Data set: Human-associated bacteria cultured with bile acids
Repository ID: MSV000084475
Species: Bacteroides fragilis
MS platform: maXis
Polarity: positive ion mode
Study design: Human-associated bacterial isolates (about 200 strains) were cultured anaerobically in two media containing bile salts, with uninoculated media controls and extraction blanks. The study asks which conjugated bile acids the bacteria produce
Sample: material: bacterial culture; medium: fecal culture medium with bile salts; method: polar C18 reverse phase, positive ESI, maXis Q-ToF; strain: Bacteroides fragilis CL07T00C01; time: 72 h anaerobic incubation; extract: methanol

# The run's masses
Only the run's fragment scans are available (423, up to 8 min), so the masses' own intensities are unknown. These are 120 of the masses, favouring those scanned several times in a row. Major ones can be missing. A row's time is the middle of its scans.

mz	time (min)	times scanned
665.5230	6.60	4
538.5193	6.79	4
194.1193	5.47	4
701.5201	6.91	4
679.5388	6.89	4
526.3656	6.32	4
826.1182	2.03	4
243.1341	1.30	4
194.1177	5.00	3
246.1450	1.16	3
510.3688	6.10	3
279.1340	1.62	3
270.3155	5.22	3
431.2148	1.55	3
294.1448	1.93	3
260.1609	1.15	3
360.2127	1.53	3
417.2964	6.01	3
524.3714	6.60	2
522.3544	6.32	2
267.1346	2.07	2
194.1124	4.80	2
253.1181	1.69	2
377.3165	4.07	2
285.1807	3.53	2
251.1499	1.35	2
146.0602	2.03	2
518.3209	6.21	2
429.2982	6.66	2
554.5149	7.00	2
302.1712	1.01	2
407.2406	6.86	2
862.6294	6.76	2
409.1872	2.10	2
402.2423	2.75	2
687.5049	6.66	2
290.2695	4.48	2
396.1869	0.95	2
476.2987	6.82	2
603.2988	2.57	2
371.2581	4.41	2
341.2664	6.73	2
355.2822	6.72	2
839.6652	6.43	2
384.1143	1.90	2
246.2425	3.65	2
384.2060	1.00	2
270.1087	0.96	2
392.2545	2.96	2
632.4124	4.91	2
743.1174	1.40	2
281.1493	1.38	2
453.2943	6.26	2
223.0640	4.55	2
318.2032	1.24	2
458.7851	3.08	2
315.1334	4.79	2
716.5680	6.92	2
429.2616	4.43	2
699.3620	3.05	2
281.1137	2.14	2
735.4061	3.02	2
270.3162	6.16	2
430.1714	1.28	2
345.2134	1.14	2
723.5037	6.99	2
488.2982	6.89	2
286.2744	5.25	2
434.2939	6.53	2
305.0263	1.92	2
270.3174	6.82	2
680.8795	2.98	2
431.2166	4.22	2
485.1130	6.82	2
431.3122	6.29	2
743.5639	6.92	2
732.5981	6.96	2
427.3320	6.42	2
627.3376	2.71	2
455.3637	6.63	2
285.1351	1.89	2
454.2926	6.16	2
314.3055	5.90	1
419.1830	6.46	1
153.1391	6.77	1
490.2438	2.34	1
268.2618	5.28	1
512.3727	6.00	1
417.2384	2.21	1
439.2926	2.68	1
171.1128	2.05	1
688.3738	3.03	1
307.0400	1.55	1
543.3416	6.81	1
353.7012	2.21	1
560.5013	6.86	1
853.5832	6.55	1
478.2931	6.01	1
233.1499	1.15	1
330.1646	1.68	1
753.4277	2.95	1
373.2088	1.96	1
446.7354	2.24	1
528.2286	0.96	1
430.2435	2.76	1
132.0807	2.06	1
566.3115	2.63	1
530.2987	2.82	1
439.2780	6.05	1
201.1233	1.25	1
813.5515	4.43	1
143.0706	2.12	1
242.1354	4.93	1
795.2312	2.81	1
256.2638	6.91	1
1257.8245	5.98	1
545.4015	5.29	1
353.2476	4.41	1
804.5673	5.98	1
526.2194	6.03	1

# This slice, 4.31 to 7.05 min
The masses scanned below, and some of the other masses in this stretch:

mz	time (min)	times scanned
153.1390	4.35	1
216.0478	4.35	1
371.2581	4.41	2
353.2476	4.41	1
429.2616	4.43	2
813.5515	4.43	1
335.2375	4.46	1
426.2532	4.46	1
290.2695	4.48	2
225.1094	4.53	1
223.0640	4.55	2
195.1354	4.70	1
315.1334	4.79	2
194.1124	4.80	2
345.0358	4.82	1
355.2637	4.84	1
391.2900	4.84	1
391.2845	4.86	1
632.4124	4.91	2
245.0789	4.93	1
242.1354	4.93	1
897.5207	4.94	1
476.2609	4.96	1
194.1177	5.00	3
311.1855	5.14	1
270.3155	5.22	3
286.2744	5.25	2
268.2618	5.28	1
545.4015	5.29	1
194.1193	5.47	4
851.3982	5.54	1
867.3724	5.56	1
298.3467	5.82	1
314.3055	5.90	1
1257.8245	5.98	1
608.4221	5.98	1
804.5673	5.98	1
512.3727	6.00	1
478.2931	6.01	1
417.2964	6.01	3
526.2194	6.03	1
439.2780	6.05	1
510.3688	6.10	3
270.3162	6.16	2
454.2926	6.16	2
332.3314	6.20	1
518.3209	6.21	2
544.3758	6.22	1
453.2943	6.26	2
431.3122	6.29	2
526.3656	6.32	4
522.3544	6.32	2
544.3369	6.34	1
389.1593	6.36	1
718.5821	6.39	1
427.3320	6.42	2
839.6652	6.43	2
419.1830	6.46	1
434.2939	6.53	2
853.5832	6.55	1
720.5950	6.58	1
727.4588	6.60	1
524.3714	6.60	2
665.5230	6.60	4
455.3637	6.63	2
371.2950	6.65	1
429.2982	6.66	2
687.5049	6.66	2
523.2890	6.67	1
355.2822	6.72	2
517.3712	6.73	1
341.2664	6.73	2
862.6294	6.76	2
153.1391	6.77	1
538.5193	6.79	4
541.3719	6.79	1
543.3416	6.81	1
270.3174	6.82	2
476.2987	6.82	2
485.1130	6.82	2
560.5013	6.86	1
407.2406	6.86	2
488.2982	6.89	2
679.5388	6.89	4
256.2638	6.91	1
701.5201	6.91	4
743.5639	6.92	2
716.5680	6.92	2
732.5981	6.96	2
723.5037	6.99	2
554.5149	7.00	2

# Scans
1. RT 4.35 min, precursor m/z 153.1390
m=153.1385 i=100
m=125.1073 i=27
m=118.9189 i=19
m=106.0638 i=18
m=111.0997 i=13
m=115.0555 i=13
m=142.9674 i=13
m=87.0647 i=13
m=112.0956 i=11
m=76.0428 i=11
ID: Best ion formula, uncertain: C9H17N2+.

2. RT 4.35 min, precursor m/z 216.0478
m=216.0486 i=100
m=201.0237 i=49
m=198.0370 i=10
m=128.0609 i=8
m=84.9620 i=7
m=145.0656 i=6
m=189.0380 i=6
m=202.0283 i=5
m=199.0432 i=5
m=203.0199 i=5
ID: Ion C12H10NOS+, likely [M+H]+ of C12H9NOS; structure open. A better scan would help confirm this. (p = 0.75).
Assigned peaks: 216.0486 C12H10NOS+ (precursor); 201.0237 C11H7NOS+•; 198.0370 C12H8NS+ (H2O lost); 189.0380 C11H9OS+ (HCN lost); 145.0656 C10H9O+ (C2HNS lost)

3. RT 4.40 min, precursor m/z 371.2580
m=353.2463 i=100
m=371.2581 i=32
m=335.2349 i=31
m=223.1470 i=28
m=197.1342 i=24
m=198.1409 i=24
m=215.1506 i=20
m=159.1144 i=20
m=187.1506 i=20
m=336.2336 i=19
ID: The ion is C24H35O3+.

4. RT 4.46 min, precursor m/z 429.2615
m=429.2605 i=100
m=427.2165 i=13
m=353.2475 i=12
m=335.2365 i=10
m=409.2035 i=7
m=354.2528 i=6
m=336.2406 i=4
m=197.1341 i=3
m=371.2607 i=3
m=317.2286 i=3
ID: The ion is C24H38NaO5+.

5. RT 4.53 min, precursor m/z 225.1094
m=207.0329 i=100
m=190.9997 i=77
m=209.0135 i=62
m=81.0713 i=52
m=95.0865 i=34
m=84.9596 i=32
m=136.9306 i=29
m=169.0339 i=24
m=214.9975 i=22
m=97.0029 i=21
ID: By mass alone: 95.0865 C7H11+. No formula scored well. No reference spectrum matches.

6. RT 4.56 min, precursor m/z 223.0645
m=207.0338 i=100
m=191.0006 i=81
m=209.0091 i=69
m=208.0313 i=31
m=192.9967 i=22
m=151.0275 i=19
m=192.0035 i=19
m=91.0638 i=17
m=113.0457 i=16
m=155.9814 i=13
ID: Best ion formula, uncertain: C9H19S3+. A better scan would help confirm this. Some main peaks are unassigned, so the spectrum may be mixed.

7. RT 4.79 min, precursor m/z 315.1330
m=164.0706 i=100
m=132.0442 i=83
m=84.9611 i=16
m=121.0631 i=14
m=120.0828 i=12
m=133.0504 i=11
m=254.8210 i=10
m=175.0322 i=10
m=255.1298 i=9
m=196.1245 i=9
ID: Best ion formula, uncertain: C17H19N2O4+. (p = 0.55).
Assigned peaks: 164.0706 C9H10NO2+; 132.0442 C8H6NO+
Possible structures for C17H18N2O4 [M+H]+ (probability): COC(=O)Nc1ccc(Cc2ccc(NC(=O)OC)cc2)cc1 0.14; COC(=O)Nc1ccc(Cc2ccccc2NC(=O)OC)cc1 0.03; something else 0.83

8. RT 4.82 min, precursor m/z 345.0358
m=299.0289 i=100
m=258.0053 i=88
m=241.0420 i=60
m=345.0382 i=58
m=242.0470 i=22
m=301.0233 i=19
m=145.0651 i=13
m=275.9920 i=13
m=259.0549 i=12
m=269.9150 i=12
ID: Best ion formula, uncertain: C16H13N2O3S2+. A better scan would help confirm this.

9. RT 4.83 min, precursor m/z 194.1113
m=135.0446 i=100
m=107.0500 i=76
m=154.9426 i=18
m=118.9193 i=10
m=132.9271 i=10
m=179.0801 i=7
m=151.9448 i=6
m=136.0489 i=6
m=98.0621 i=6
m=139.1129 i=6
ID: No formula scored well. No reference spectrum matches.

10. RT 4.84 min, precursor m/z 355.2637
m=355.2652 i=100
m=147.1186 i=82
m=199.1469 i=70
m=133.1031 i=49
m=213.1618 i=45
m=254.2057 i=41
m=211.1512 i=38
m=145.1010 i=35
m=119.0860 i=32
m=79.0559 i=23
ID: The ion is C24H35O2+.

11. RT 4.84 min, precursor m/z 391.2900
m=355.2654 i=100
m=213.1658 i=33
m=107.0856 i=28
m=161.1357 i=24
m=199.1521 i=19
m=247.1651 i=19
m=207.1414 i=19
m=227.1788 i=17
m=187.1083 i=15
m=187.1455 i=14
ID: By mass alone: 107.0856 C8H11+. No formula scored well. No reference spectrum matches.

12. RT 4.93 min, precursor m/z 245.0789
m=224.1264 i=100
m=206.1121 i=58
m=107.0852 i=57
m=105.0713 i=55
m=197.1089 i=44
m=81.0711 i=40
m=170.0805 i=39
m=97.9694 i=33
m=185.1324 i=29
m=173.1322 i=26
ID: Best ion formula, uncertain: C12H14NaO4+. A better scan would help confirm this. Some main peaks are unassigned, so the spectrum may be mixed.

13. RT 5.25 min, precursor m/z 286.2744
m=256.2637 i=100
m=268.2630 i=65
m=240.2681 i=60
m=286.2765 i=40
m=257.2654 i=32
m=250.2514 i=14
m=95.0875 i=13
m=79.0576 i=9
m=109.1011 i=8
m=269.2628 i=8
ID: Ion C17H36NO2+, likely [M+H]+ of C17H35NO2; structure open. (p = 0.83).
Assigned peaks: 286.2765 C17H36NO2+ (precursor); 268.2630 C17H34NO+ (H2O lost); 256.2637 C16H34NO+ (CH2O lost); 240.2681 C16H34N+ (CH2O2 lost); 109.1011 C8H13+
Possible structures for C17H35NO2 [M+H]+ (probability): 3-dehydro-15-methylhexadecasphinganine, CC(C)CCCCCCCCCCCC(=O)C(N)CO 0.15; 2-amino-1-hydroxyheptadecan-3-one, CCCCCCCCCCCCCCC(=O)C(N)CO 0.07; something else 0.78

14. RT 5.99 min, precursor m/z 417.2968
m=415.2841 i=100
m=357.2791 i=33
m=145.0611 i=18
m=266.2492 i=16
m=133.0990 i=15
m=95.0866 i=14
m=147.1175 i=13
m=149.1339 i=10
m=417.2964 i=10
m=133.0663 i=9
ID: Best ion formula, uncertain: C21H41N2O6+. A better scan would help confirm this.

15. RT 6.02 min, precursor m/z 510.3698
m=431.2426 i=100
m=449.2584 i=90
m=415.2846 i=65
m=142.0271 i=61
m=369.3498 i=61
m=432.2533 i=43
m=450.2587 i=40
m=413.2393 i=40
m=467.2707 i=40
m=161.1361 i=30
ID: Best ion formula, uncertain: C29H53NO4P+. A better scan would help confirm this. Some main peaks are unassigned, so the spectrum may be mixed.

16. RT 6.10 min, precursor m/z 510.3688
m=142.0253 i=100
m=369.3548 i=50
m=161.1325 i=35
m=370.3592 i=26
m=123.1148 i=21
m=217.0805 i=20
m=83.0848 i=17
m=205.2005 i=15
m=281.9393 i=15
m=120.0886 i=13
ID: Best ion formula, uncertain: C29H53NO4P+.

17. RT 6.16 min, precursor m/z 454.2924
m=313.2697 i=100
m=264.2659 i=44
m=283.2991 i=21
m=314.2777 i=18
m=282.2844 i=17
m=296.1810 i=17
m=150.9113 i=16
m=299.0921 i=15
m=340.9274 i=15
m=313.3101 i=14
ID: Best ion formula, uncertain: C21H45NO7P+.

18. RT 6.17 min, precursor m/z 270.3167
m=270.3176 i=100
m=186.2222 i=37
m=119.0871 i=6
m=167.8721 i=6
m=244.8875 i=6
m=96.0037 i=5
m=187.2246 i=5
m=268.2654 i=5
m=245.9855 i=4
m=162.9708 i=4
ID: Best ion formula, uncertain: C18H40N+.

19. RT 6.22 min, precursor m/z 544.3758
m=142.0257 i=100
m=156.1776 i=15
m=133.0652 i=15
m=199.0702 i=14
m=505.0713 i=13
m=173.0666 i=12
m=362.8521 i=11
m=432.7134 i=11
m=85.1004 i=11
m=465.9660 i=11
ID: Best ion formula, uncertain: C29H55NO6P+. (p = 0.55).
Assigned peaks: 142.0257 C2H9NO4P+; 133.0652 C9H9O+; 85.1004 C6H13+

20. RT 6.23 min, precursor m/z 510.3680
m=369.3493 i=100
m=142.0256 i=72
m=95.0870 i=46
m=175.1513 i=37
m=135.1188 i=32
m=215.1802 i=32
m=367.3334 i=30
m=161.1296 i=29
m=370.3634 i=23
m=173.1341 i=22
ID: Neutral losses: C2H8NO4P to 369.3493. No formula scored well. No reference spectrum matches.

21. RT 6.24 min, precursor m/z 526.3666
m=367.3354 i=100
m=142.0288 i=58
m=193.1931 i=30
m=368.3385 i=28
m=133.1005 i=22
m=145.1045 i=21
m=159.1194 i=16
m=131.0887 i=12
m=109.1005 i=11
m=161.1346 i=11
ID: No formula scored well. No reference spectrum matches.

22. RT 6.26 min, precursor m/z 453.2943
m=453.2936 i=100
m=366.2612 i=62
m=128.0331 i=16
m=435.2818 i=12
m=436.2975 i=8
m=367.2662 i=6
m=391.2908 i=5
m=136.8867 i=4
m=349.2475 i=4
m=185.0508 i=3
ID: Ion C22H42N2NaO6+, likely [M+Na]+ of C22H42N2O6; structure open. A better scan would help confirm this. (p = 0.91).
Assigned peaks: 453.2936 C22H42N2NaO6+ (precursor); 435.2818 C22H40N2NaO5+ (H2O lost); 366.2612 C19H37NNaO4+ (C3H5NO2 lost); 128.0331 C3H7NNaO3+

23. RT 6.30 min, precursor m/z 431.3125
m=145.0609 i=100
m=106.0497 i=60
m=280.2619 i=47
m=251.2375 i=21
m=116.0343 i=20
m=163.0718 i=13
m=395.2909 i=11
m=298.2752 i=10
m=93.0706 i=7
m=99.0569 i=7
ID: Elutes with scan 22, and together they fit one molecule, C22H42N2O6, as [M+Na]+ there and [M+H]+ here. Tentatively N-3-hydroxy-13-methyl-hexadecanoyl glycyl-serine, CC(C)CCCCCCCCCCCC(O)CC(=O)NCC(=O)NC(CO)C(=O)O or a related isomer (C22H42N2O6, [M+H]+). (p = 0.63).
Assigned peaks: 395.2909 C22H39N2O4+ (2 H2O lost); 298.2752 C18H36NO2+; 251.2375 C17H31O+; 163.0718 C5H11N2O4+; 145.0609 C5H9N2O3+; 116.0343 C4H6NO3+; 106.0497 C3H8NO3+; 93.0706 C7H9+

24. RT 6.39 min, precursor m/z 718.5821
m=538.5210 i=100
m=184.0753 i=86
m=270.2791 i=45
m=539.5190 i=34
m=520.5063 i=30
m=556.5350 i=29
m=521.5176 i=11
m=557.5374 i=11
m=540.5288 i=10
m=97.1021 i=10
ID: Neutral losses: C6H12O6 to 538.5210. By mass alone: 97.1021 C7H13+. No formula scored well. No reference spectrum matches.

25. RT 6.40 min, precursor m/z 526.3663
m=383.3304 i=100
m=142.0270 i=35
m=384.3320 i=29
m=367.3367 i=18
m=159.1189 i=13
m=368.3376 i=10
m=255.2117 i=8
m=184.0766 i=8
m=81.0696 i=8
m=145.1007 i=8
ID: Best ion formula, uncertain: C26H57NO5PS+. A better scan would help confirm this. (p = 0.52).
Assigned peaks: 368.3376 C23H46NS+; 255.2117 C19H27+; 145.1007 C11H13+; 142.0270 C2H9NO4P+; 81.0696 C6H9+
Possible structures for C26H56NO5PS [M+H]+ (probability): CCCCCCCCCCCCCCCCSCC(COC)COP(=O)([O-])OCC[N+](C)(C)C 0.21; something else 0.79

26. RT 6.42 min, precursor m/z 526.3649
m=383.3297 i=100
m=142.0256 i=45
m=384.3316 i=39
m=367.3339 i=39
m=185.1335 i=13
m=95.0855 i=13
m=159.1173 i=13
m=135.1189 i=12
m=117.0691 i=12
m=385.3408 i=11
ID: By mass alone: 159.1173 C12H15+, 95.0855 C7H11+. No formula scored well. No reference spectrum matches.

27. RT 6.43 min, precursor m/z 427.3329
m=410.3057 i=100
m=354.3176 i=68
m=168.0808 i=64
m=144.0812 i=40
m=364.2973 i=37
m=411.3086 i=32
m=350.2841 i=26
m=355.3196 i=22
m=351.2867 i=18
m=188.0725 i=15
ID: Best ion formula, uncertain: C27H43N2O2+. A better scan would help confirm this. (p = 0.83).
Assigned peaks: 410.3057 C27H40NO2+ (NH3 lost); 354.3176 C25H40N+ (C2H3NO2 lost); 350.2841 C25H36N+ (C2H7NO2 lost); 168.0808 C12H10N+; 144.0812 C10H10N+

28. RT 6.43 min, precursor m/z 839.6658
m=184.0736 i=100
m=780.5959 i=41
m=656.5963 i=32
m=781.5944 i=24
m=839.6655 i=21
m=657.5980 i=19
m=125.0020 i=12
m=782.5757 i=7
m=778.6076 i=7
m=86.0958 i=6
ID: Best ion formula, uncertain: C48H92N2O7P+. (p = 0.64).
Assigned peaks: 839.6655 C48H92N2O7P+ (precursor); 780.5959 C45H83NO7P+ (C3H9N lost); 184.0736 C5H15NO4P+; 86.0958 C5H12N+

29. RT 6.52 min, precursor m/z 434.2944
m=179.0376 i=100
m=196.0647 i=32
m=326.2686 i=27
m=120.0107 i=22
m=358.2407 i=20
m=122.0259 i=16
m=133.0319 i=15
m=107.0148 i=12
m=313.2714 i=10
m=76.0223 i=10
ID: Ion C22H44NO5S+, likely [M+H]+ of C22H43NO5S; structure open. (p = 0.82).
Assigned peaks: 358.2407 C19H36NO3S+ (C3H8O2 lost); 326.2686 C19H36NO3+; 196.0647 C6H14NO4S+; 179.0376 C6H11O4S+; 133.0319 C5H9O2S+; 120.0107 C3H6NO2S+; 76.0223 C2H6NS+
Possible structures for C22H43NO5S [M+H]+ (probability): CCCCCCCCCCCCCCCC(=O)NC(CSCC(O)CO)C(=O)O 0.32; CCCCCCCCCCCCCCCC(=O)NC(CSC(C)C(O)O)C(=O)O 0.10; CCCCCCCCCCCCCCCC(=O)NC(CSC(CO)CO)C(=O)O 0.03; 4-ethylsulfonyl-2-(hexadecanoylamino)butanoic acid, CCCCCCCCCCCCCCCC(=O)NC(CCS(=O)(=O)CC)C(=O)O 0.03; something else 0.52

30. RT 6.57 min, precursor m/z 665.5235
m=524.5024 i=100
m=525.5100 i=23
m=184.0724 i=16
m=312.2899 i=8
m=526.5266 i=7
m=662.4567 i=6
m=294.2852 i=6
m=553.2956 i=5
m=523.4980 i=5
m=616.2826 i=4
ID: Best ion formula, uncertain: C35H74N2O7P+. (p = 0.68).
Assigned peaks: 524.5024 C33H66NO3+; 312.2899 C19H38NO2+

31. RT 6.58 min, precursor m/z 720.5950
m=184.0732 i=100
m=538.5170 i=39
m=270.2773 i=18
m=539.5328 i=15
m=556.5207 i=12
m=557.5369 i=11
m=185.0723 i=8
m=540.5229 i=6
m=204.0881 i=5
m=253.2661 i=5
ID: Tentatively the lipid PC O-32:0 (C40H82NO7P, [M+H]+). A better scan would help confirm this. (p = 0.67).
Assigned peaks: 184.0732 C5H15NO4P+

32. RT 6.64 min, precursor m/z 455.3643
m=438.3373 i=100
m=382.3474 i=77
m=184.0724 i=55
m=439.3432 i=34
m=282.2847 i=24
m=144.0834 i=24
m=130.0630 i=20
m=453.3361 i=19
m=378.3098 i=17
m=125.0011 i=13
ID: Neutral losses: NH3 to 438.3373. No formula scored well. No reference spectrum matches.

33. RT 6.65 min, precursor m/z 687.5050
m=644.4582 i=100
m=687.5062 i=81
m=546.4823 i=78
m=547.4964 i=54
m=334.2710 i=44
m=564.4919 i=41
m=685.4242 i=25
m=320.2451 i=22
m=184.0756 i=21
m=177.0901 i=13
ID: Best ion formula, uncertain: C37H72N2O7P+. A better scan would help confirm this.

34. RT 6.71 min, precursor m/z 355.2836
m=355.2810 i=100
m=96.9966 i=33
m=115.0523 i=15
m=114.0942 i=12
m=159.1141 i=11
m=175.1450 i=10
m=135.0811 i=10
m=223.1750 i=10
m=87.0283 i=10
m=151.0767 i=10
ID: By mass alone: 151.0767 C9H11O2+, 135.0811 C9H11O+. No formula scored well. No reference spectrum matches.

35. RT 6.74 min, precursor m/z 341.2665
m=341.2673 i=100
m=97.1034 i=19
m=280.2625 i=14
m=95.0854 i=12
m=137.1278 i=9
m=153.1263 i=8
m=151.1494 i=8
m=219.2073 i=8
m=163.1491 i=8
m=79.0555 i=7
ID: Best ion formula, uncertain: C20H37O4+. A better scan would help confirm this.

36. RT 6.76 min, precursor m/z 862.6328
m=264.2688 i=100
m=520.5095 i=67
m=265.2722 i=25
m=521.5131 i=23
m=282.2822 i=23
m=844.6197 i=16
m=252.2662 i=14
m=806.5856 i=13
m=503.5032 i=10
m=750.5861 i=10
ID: Best ion formula, uncertain: C50H89NO8P+. A better scan would help confirm this. (p = 0.75).
Assigned peaks: 844.6197 C50H87NO7P+ (H2O lost); 520.5095 C34H66NO2+; 264.2688 C18H34N+

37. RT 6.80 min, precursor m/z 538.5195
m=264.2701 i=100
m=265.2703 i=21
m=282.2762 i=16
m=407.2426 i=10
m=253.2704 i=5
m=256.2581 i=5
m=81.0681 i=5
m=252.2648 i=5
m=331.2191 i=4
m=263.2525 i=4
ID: Tentatively the lipid Cer 34:1;O2 (C34H67NO3, [M+H]+). A better scan would help confirm this. (p = 0.52).
Assigned peaks: 264.2701 C18H34N+

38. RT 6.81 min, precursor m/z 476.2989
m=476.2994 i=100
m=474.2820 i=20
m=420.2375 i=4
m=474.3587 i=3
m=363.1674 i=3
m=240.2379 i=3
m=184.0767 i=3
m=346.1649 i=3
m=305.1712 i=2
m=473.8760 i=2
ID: Best ion formula, uncertain: C25H43NNaO6+. A better scan would help confirm this.

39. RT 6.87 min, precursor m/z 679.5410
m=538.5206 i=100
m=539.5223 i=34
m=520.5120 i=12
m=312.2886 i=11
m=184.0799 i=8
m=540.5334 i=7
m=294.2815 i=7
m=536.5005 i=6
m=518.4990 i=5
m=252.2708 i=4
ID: Ion C36H76N2O7P+, likely [M+H]+ of C36H75N2O7P; structure open. (p = 0.94).
Assigned peaks: 540.5334 C34H70NO3+; 538.5206 C34H68NO3+; 520.5120 C34H66NO2+; 312.2886 C19H38NO2+; 294.2815 C19H36NO+; 252.2708 C17H34N+

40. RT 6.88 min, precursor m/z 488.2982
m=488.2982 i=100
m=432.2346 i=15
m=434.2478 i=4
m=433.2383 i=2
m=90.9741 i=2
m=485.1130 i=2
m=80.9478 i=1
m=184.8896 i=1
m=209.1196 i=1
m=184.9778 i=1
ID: Best ion formula, uncertain: C26H43NNaO6+. (p = 0.57).
Assigned peaks: 488.2982 C26H43NNaO6+ (precursor); 432.2346 C22H35NNaO6+ (C4H8 lost)

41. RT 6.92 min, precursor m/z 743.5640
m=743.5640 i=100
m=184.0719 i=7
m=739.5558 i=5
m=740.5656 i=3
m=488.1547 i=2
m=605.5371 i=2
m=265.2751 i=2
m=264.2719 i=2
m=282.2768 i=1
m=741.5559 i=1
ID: No formula scored well. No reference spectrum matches.

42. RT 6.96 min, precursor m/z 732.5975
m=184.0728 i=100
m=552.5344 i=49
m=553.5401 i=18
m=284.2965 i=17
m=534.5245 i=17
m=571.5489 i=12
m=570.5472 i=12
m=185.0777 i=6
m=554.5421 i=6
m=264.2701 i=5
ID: Neutral losses: C6H10O5 to 570.5472, C6H12O6 to 552.5344. No formula scored well. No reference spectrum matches.

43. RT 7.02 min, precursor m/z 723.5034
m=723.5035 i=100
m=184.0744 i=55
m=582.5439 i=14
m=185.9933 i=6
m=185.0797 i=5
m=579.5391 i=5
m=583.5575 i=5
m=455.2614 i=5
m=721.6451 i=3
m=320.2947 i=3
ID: Best ion formula, uncertain: C38H73N2NaO7P+. This ion alone may not settle the call. (p = 0.67).
Assigned peaks: 723.5035 C38H73N2NaO7P+ (precursor); 583.5575 C37H72N2NaO+; 582.5439 C36H72NO4+; 185.9933 C4H6NNaO4P+

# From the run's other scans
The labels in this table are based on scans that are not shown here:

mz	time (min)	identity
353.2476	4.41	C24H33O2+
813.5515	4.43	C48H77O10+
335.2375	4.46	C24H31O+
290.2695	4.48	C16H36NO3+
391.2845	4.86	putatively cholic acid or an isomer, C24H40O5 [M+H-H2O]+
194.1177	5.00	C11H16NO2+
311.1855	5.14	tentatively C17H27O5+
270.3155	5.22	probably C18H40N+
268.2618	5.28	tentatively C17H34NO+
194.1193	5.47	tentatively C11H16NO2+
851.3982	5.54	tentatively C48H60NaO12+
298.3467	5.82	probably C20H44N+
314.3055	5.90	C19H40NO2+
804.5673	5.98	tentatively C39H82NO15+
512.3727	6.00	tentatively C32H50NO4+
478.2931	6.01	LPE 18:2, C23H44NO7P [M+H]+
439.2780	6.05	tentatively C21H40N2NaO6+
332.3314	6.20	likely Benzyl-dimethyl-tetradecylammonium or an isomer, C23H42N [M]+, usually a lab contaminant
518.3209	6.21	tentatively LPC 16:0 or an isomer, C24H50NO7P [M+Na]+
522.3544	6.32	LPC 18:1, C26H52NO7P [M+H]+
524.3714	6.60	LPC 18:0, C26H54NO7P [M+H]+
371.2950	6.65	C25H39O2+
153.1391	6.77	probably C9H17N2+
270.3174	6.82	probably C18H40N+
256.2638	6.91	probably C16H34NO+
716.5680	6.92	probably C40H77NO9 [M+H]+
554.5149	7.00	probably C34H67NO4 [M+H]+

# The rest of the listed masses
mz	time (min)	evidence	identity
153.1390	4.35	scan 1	tentatively C9H17N2+
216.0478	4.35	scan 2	probably C12H9NOS [M+H]+
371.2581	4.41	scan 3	probably C24H35O3+
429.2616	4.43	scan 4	probably C24H38NaO5+
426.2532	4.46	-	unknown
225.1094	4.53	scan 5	unknown
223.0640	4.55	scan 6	tentatively C9H19S3+ (the spectrum may be mixed)
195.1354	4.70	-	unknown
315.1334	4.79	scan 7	tentatively C17H19N2O4+
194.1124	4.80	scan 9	unknown
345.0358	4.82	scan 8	tentatively C16H13N2O3S2+
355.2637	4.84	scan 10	probably C24H35O2+
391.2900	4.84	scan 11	unknown
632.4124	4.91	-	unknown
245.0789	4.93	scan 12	tentatively C12H14NaO4+ (the spectrum may be mixed)
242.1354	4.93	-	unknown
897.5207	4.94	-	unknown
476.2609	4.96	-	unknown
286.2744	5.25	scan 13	probably C17H35NO2 [M+H]+
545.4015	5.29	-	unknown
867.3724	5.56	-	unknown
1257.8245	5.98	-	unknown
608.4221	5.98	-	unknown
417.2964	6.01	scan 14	tentatively C21H41N2O6+
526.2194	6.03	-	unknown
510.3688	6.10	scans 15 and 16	tentatively C29H53NO4P+ (the spectrum may be mixed)
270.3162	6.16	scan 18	tentatively C18H40N+
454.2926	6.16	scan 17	tentatively C21H45NO7P+
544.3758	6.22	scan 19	tentatively C29H55NO6P+
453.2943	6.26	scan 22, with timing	probably [M+Na]+ of the molecule that gives 431.3122 (C22H42N2O6)
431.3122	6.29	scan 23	tentatively N-3-hydroxy-13-methyl-hexadecanoyl glycyl-serine or an isomer, C22H42N2O6 [M+H]+
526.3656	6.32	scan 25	tentatively C26H57NO5PS+
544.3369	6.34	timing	probably [M+Na]+ of the molecule that gives 522.3544 (LPC 18:1)
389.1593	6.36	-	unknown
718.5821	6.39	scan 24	unknown
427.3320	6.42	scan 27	tentatively C27H43N2O2+
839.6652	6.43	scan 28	tentatively C48H92N2O7P+
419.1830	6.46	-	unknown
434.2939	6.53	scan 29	probably C22H43NO5S [M+H]+
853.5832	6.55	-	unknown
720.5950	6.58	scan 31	tentatively PC O-32:0, C40H82NO7P [M+H]+
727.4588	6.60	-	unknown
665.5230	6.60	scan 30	tentatively C35H74N2O7P+
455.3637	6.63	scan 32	unknown
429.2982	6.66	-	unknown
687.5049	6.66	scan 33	tentatively C37H72N2O7P+
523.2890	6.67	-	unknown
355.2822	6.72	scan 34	unknown
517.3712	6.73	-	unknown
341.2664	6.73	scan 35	tentatively C20H37O4+
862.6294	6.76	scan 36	tentatively C50H89NO8P+
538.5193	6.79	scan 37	tentatively Cer 34:1;O2, C34H67NO3 [M+H]+
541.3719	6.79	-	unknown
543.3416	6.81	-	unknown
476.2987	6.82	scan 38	tentatively C25H43NNaO6+
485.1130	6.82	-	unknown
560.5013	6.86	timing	probably [M+Na]+ of the molecule that gives 538.5193 (tentatively Cer 34:1;O2)
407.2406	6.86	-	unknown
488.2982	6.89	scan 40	tentatively C26H43NNaO6+
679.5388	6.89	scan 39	probably C36H75N2O7P [M+H]+
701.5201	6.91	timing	probably [M+Na]+ of the molecule that gives 679.5388 (C36H75N2O7P)
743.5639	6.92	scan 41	unknown
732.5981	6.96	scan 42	unknown
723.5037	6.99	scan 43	tentatively C38H73N2NaO7P+

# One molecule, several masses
- At 6.29 min, 2 masses probably come from one molecule, tentatively N-3-hydroxy-13-methyl-hexadecanoyl glycyl-serine or an isomer (C22H42N2O6): 431.3122 [M+H]+ and 453.2943 [M+Na]+.
- At 6.32 min, 2 masses probably come from one molecule, LPC 18:1 (C26H52NO7P): 522.3544 [M+H]+ and 544.3369 [M+Na]+.
- At 6.79 min, 2 masses probably come from one molecule, tentatively Cer 34:1;O2 (C34H67NO3): 538.5193 [M+H]+ and 560.5013 [M+Na]+.
- At 6.89 min, 2 masses probably come from one molecule, C36H75N2O7P: 679.5388 [M+H]+ and 701.5201 [M+Na]+.